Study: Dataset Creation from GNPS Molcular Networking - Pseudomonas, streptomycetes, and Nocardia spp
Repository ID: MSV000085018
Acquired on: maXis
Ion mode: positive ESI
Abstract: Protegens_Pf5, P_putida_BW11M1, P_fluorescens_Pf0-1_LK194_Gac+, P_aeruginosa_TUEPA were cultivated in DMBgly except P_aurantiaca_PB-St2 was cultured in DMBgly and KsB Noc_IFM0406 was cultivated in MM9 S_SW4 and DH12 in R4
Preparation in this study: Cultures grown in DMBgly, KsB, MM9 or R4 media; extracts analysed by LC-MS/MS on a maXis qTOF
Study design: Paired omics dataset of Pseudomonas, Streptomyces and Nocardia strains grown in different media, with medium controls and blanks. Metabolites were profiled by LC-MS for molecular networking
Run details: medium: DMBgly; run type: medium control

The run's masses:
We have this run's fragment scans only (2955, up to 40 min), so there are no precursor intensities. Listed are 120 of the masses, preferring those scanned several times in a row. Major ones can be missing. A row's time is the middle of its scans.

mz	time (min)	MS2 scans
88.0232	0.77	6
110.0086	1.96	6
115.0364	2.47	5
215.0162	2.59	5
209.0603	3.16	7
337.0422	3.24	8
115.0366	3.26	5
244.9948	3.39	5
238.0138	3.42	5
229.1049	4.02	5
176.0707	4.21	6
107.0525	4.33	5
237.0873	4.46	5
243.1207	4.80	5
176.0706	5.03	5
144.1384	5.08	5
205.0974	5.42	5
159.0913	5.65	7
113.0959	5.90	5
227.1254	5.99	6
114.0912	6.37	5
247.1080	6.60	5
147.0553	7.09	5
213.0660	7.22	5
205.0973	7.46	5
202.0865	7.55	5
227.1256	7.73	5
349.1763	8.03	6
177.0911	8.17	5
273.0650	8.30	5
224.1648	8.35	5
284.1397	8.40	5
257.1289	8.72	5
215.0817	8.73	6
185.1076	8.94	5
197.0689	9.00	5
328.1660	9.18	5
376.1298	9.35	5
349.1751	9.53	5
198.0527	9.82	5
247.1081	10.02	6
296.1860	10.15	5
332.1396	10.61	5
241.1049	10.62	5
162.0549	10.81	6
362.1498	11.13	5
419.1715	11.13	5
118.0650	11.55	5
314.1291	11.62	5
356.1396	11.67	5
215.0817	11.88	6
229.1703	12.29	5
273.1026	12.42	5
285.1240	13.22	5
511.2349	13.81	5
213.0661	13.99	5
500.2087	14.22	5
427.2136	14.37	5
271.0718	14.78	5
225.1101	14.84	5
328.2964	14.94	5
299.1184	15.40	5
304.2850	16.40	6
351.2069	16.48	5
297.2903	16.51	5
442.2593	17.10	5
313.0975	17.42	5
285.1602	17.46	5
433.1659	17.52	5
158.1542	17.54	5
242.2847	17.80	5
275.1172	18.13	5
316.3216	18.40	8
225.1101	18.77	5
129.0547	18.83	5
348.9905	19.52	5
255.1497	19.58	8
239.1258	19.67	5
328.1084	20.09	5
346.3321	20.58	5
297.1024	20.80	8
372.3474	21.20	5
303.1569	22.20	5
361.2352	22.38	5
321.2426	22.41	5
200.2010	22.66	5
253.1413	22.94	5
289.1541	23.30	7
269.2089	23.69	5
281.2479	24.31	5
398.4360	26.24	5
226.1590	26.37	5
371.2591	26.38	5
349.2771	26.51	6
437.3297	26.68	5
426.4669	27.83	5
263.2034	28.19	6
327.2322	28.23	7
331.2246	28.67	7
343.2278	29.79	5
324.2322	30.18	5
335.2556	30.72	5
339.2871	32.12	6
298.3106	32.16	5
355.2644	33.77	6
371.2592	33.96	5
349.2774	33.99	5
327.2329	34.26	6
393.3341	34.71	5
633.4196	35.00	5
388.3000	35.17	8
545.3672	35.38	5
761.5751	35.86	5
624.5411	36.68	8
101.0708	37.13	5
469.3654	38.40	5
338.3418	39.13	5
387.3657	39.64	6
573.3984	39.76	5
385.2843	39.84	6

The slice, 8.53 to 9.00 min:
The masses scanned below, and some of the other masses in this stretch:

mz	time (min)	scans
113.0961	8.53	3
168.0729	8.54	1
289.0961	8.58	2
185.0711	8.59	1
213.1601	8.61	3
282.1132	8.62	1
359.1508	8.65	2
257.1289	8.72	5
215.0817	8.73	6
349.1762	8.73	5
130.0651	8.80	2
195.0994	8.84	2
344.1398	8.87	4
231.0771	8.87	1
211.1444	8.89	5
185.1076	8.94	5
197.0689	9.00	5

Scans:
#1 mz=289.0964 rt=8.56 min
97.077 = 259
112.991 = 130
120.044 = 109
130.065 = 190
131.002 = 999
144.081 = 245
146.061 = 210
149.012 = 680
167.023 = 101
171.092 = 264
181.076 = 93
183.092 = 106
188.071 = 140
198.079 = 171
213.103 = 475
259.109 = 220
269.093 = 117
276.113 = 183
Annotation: By mass alone: 171.092 C11H11N2+, 144.081 C10H10N+, 130.065 C9H8N+, 97.077 C5H9N2+. Commonly read as 130.065 (indole methylene), though other structures fit. No confident formula. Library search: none.

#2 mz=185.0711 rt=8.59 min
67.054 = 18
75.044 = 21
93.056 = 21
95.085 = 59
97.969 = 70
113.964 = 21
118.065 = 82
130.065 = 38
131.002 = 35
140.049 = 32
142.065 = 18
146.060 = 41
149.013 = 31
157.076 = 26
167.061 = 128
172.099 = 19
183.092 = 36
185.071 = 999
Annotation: Likely formula C11H8N2O ([M+H]+, ion C11H9N2O+).

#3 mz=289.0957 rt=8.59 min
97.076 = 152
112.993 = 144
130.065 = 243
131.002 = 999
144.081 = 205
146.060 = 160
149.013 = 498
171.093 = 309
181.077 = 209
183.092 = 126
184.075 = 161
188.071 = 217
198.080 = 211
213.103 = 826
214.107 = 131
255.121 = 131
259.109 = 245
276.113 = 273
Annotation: By mass alone: 171.093 C11H11N2+, 144.081 C10H10N+, 130.065 C9H8N+, 97.076 C5H9N2+. Commonly read as 130.065 (indole methylene), though other structures fit. No confident formula. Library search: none.

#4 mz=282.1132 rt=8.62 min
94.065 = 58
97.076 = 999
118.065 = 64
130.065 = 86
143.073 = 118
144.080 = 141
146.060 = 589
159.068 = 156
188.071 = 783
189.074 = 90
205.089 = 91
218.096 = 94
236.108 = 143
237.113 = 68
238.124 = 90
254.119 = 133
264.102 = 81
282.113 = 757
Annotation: Losses from the precursor: CO to 254.119, CH2O2 to 236.108. By mass alone: 118.065 C8H8N+, 97.076 C5H9N2+, 94.065 C6H8N+. No confident formula. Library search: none.

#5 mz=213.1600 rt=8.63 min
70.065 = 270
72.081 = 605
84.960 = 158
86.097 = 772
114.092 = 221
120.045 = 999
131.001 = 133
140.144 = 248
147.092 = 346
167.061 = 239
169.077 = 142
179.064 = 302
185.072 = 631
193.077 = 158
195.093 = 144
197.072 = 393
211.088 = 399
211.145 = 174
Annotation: Tentative composition C11H21N2O2+. This scan alone may not settle the call. Some main peaks are unassigned, so the spectrum may be mixed.

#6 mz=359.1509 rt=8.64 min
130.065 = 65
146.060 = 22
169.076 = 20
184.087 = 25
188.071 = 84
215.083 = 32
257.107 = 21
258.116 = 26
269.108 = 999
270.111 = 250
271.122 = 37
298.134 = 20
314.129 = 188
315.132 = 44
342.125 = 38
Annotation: Tentative composition C21H19N4O2+. Estimated probability 0.63.
Fragment ions: 130.065 C9H8N+; 188.071 C11H10NO2+; 269.108 C19H13N2+; 314.129 C20H16N3O+

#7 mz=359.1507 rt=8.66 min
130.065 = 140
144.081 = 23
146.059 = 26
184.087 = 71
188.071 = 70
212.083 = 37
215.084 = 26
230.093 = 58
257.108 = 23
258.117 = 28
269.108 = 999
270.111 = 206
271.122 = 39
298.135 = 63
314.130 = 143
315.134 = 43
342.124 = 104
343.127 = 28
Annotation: Tentative composition C21H19N4O2+. Estimated probability 0.63.
Fragment ions: 130.065 C9H8N+; 184.087 C11H10N3+; 188.071 C11H10NO2+; 230.093 C12H12N3O2+; 269.108 C19H13N2+; 298.135 C20H16N3+; 314.130 C20H16N3O+; 342.124 C21H16N3O2+

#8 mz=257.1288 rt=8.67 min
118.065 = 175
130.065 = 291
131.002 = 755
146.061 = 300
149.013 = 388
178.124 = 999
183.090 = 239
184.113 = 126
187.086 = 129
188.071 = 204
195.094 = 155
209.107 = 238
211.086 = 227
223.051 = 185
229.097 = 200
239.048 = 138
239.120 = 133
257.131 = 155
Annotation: Tentative composition C15H17N2O2+.

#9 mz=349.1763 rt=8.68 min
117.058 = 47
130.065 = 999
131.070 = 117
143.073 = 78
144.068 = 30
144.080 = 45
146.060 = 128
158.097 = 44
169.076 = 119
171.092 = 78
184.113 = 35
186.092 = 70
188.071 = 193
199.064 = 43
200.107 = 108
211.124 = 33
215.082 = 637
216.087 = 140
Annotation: By mass alone: 171.092 C11H11N2+, 130.065 C9H8N+. Commonly read as 130.065 (indole methylene), though other structures fit. Ranked ion formulas (unconfirmed): C18H25N2O5+, score 0.35. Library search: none.

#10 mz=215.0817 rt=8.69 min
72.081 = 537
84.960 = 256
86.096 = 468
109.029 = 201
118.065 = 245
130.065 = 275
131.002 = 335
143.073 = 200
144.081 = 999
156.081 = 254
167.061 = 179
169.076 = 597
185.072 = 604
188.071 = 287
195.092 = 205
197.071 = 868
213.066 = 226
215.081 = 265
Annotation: The ion is C12H11N2O2+. Estimated probability 0.99.
Fragment ions: 109.029 C6H5O2+; 118.065 C8H8N+; 130.065 C9H8N+; 143.073 C10H9N+•; 144.081 C10H10N+; 156.081 C11H10N+; 167.061 C11H7N2+; 169.076 C11H9N2+; 185.072 C11H9N2O+; 188.071 C11H10NO2+; 197.071 C12H9N2O+; 215.081 C12H11N2O2+ (precursor)

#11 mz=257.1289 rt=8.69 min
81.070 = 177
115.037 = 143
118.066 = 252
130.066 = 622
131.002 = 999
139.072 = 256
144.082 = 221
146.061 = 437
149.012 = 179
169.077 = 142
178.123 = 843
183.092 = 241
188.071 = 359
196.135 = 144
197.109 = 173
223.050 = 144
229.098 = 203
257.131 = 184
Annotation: Tentative composition C15H17N2O2+.

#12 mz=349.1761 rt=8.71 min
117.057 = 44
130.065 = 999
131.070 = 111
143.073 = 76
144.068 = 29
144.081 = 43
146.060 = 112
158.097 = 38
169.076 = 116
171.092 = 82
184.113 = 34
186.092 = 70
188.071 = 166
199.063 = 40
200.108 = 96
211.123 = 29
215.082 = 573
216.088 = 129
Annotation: Ranked ion formulas (unconfirmed): C18H25N2O5+, score 0.68. The first would be C18H24N2O5 as [M+H]+. Under C18H25N2O5+: assigned product ions: 215.082 C12H11N2O2+, 200.108 C13H14NO+, 188.071 C11H10NO2+, 186.092 C12H12NO+, 171.092 C11H11N2+, 169.076 C11H9N2+, 146.060 C9H8NO+, 144.081 C10H10N+, 130.065 C9H8N+. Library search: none.

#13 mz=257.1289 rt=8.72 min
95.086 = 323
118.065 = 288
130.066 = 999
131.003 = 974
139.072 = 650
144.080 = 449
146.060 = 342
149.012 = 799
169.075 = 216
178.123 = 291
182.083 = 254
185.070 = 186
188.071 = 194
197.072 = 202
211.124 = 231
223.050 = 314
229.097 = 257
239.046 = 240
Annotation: Tentative composition C15H17N2O2+.

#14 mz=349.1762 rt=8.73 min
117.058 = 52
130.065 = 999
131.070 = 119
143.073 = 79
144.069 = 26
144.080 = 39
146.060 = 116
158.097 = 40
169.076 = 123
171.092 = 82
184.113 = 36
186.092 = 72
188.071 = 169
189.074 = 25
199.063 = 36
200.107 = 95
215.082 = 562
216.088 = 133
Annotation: Ranked ion formulas (unconfirmed): C18H25N2O5+, score 0.73. The first would be C18H24N2O5 as [M+H]+. Under C18H25N2O5+: assigned product ions: 215.082 C12H11N2O2+, 200.107 C13H14NO+, 188.071 C11H10NO2+, 186.092 C12H12NO+, 171.092 C11H11N2+, 169.076 C11H9N2+, 158.097 C11H12N+, 146.060 C9H8NO+, 130.065 C9H8N+. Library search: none.

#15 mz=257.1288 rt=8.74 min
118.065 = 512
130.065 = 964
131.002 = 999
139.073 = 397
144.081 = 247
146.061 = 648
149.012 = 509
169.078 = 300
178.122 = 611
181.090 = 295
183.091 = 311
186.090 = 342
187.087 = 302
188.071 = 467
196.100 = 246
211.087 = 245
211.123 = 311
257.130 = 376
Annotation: Tentative composition C15H17N2O2+.

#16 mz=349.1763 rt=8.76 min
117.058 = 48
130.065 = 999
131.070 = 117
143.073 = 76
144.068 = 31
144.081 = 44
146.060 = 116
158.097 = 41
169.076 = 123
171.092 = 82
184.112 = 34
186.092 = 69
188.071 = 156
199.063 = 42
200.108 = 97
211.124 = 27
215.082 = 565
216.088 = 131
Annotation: Ranked ion formulas (unconfirmed): C18H25N2O5+, score 0.72. The first would be C18H24N2O5 as [M+H]+. Under C18H25N2O5+: assigned product ions: 215.082 C12H11N2O2+, 200.108 C13H14NO+, 188.071 C11H10NO2+, 186.092 C12H12NO+, 171.092 C11H11N2+, 169.076 C11H9N2+, 158.097 C11H12N+, 146.060 C9H8NO+, 144.081 C10H10N+, 130.065 C9H8N+. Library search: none.

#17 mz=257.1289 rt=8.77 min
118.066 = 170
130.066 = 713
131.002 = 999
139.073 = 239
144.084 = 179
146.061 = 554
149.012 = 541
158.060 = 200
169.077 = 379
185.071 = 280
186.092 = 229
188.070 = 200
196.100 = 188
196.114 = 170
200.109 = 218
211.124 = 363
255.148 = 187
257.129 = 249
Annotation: Tentative composition C15H17N2O2+.

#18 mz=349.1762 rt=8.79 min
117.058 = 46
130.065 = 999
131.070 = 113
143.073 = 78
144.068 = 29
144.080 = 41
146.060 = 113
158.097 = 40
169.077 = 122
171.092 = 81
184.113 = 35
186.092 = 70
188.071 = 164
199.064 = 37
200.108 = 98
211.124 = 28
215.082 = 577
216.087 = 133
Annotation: Ranked ion formulas (unconfirmed): C18H25N2O5+, score 0.76. The first would be C18H24N2O5 as [M+H]+. Under C18H25N2O5+: assigned product ions: 215.082 C12H11N2O2+, 200.108 C13H14NO+, 188.071 C11H10NO2+, 186.092 C12H12NO+, 171.092 C11H11N2+, 169.077 C11H9N2+, 158.097 C11H12N+, 146.060 C9H8NO+, 144.080 C10H10N+, 130.065 C9H8N+. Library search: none.

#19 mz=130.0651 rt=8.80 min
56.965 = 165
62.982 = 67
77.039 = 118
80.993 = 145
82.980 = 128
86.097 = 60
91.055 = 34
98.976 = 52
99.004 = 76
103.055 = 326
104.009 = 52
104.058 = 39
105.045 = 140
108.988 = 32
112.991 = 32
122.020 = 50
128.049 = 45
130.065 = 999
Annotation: The ion is C9H8N+.

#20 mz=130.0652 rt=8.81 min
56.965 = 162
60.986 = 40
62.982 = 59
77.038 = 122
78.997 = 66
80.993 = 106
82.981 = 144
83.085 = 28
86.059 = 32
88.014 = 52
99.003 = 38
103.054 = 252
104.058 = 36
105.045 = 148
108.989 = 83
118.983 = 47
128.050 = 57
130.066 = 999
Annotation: The ion is C9H8N+.

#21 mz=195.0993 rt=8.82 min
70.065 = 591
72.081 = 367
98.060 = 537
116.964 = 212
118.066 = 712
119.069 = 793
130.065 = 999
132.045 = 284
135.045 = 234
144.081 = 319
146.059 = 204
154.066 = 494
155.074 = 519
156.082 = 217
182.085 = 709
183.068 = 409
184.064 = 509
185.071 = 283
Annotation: By mass alone: 118.066 C8H8N+, 72.081 C4H10N+, 70.065 C4H8N+. Commonly read as 70.065 (proline immonium), though other structures fit. No confident formula. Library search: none.

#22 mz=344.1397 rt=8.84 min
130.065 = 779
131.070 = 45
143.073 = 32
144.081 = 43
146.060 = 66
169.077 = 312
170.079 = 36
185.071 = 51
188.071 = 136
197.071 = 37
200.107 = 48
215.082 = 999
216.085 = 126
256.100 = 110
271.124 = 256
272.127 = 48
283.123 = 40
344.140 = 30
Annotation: Likely formula C21H17N3O2 ([M+H]+, ion C21H18N3O2+). Estimated probability 0.92. Class: Harmala alkaloids.
Fragment ions: 130.065 C9H8N+; 144.081 C10H10N+; 146.060 C9H8NO+; 169.077 C11H9N2+; 185.071 C11H9N2O+; 188.071 C11H10NO2+; 200.107 C13H14NO+; 215.082 C12H11N2O2+; 256.100 C18H12N2+•; 271.124 C19H15N2+; 344.140 C21H18N3O2+ (precursor)

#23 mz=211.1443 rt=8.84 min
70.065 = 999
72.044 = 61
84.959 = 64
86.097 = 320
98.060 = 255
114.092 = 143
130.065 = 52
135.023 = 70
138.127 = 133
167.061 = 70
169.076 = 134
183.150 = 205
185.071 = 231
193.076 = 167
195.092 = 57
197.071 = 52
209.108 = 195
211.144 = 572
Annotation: [M+H]+ of C11H18N2O2; a weak lead is Cyclo(proline-leucine), CC(C)CC1NC(=O)C2CCCN2C1=O or something close to it. Estimated probability 0.58. Class: Carboxylic acids and derivatives.
Fragment ions: 70.065 C4H8N+; 72.044 C3H6NO+; 86.097 C5H12N+; 98.060 C5H8NO+; 114.092 C6H12NO+; 130.065 C9H8N+; 138.127 C9H16N+; 183.150 C10H19N2O+; 211.144 C11H19N2O2+ (precursor)

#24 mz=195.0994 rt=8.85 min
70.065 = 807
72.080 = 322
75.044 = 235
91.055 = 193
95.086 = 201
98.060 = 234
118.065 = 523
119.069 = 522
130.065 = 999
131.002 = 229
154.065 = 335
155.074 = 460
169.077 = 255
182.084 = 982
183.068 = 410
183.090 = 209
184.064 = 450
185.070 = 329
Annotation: By mass alone: 118.065 C8H8N+, 95.086 C7H11+, 75.044 C3H7O2+, 72.080 C4H10N+, 70.065 C4H8N+. Commonly read as 70.065 (proline immonium), though other structures fit. No confident formula. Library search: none.

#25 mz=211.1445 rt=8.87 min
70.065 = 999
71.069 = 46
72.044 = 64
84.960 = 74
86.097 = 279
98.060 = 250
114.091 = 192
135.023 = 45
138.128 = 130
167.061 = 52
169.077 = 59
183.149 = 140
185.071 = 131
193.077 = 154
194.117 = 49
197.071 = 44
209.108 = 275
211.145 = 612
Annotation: [M+H]+ of C11H18N2O2; a weak lead is Cyclo(proline-leucine), CC(C)CC1NC(=O)C2CCCN2C1=O or something close to it. Estimated probability 0.58. Class: Carboxylic acids and derivatives.
Fragment ions: 70.065 C4H8N+; 72.044 C3H6NO+; 86.097 C5H12N+; 98.060 C5H8NO+; 114.091 C6H12NO+; 138.128 C9H16N+; 183.149 C10H19N2O+; 194.117 C11H16NO2+; 211.145 C11H19N2O2+ (precursor)

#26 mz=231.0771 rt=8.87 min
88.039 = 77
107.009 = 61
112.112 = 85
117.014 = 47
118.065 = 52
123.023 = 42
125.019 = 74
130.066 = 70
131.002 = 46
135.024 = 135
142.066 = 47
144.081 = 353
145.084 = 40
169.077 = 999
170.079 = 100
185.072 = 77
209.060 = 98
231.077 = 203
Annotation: Tentative composition C12H11N2O3+. Estimated probability 0.61.
Fragment ions: 88.039 C3H6NO2+; 118.065 C8H8N+; 130.066 C9H8N+; 142.066 C10H8N+; 144.081 C10H10N+; 169.077 C11H9N2+; 185.072 C11H9N2O+; 231.077 C12H11N2O3+ (precursor)

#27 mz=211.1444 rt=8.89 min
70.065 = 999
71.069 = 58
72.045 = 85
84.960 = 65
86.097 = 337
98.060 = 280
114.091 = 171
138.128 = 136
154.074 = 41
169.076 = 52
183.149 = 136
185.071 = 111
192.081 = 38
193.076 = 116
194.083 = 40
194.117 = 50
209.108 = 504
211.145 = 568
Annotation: [M+H]+ of C11H18N2O2; a weak lead is Cyclo(proline-leucine), CC(C)CC1NC(=O)C2CCCN2C1=O or something close to it. Estimated probability 0.58. Class: Carboxylic acids and derivatives.
Fragment ions: 70.065 C4H8N+; 72.045 C3H6NO+; 86.097 C5H12N+; 98.060 C5H8NO+; 114.091 C6H12NO+; 138.128 C9H16N+; 183.149 C10H19N2O+; 211.145 C11H19N2O2+ (precursor)

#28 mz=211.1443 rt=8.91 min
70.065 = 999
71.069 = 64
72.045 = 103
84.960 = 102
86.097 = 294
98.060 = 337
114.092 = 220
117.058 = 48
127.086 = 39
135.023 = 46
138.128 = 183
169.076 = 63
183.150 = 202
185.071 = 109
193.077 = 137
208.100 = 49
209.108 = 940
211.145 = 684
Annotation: [M+H]+ of C11H18N2O2; a weak lead is Cyclo(proline-leucine), CC(C)CC1NC(=O)C2CCCN2C1=O or something close to it. Estimated probability 0.58. Class: Carboxylic acids and derivatives.
Fragment ions: 70.065 C4H8N+; 72.045 C3H6NO+; 86.097 C5H12N+; 98.060 C5H8NO+; 114.092 C6H12NO+; 138.128 C9H16N+; 183.150 C10H19N2O+; 211.145 C11H19N2O2+ (precursor)

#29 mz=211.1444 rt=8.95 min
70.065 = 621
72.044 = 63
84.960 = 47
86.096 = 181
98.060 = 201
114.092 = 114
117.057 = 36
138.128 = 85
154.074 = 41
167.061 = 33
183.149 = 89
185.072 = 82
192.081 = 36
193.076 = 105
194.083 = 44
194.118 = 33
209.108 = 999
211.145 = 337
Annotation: The ion is C11H19N2O2+. Estimated probability 1.00. Class: Carboxylic acids and derivatives.
Fragment ions: 70.065 C4H8N+; 72.044 C3H6NO+; 86.096 C5H12N+; 98.060 C5H8NO+; 114.092 C6H12NO+; 138.128 C9H16N+; 183.149 C10H19N2O+; 211.145 C11H19N2O2+ (precursor)

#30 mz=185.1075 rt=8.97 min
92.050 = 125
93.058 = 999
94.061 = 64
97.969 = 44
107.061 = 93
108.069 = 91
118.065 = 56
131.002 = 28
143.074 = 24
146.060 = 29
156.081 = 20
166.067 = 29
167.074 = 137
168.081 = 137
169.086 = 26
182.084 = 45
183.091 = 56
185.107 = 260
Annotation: The ion is C12H13N2+. Estimated probability 0.99.
Fragment ions: 92.050 C6H6N+; 93.058 C6H7N+•; 107.061 C6H7N2+; 118.065 C8H8N+; 167.074 C12H9N+•; 168.081 C12H10N+; 185.107 C12H13N2+ (precursor)

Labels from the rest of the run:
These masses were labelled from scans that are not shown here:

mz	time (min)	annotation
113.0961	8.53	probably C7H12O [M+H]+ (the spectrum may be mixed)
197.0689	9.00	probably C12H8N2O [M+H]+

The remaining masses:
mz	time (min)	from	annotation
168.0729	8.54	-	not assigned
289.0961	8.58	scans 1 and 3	not assigned
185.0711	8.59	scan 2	probably C11H8N2O [M+H]+
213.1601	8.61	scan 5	tentatively C11H21N2O2+ (the spectrum may be mixed)
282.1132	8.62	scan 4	not assigned
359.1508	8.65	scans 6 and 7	tentatively C21H19N4O2+
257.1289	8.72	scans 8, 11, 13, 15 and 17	tentatively C15H17N2O2+
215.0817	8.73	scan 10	C12H11N2O2+
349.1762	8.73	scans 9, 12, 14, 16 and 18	not assigned
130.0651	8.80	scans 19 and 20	probably C9H8N+
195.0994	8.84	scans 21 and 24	not assigned
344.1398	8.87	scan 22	probably C21H17N3O2 [M+H]+
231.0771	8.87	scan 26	tentatively C12H11N2O3+
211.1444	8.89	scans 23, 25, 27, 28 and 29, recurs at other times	tentatively Cyclo(proline-leucine) or an isomer, C11H18N2O2 [M+H]+ (perhaps background, or a peak's tail)
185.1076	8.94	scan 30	C12H13N2+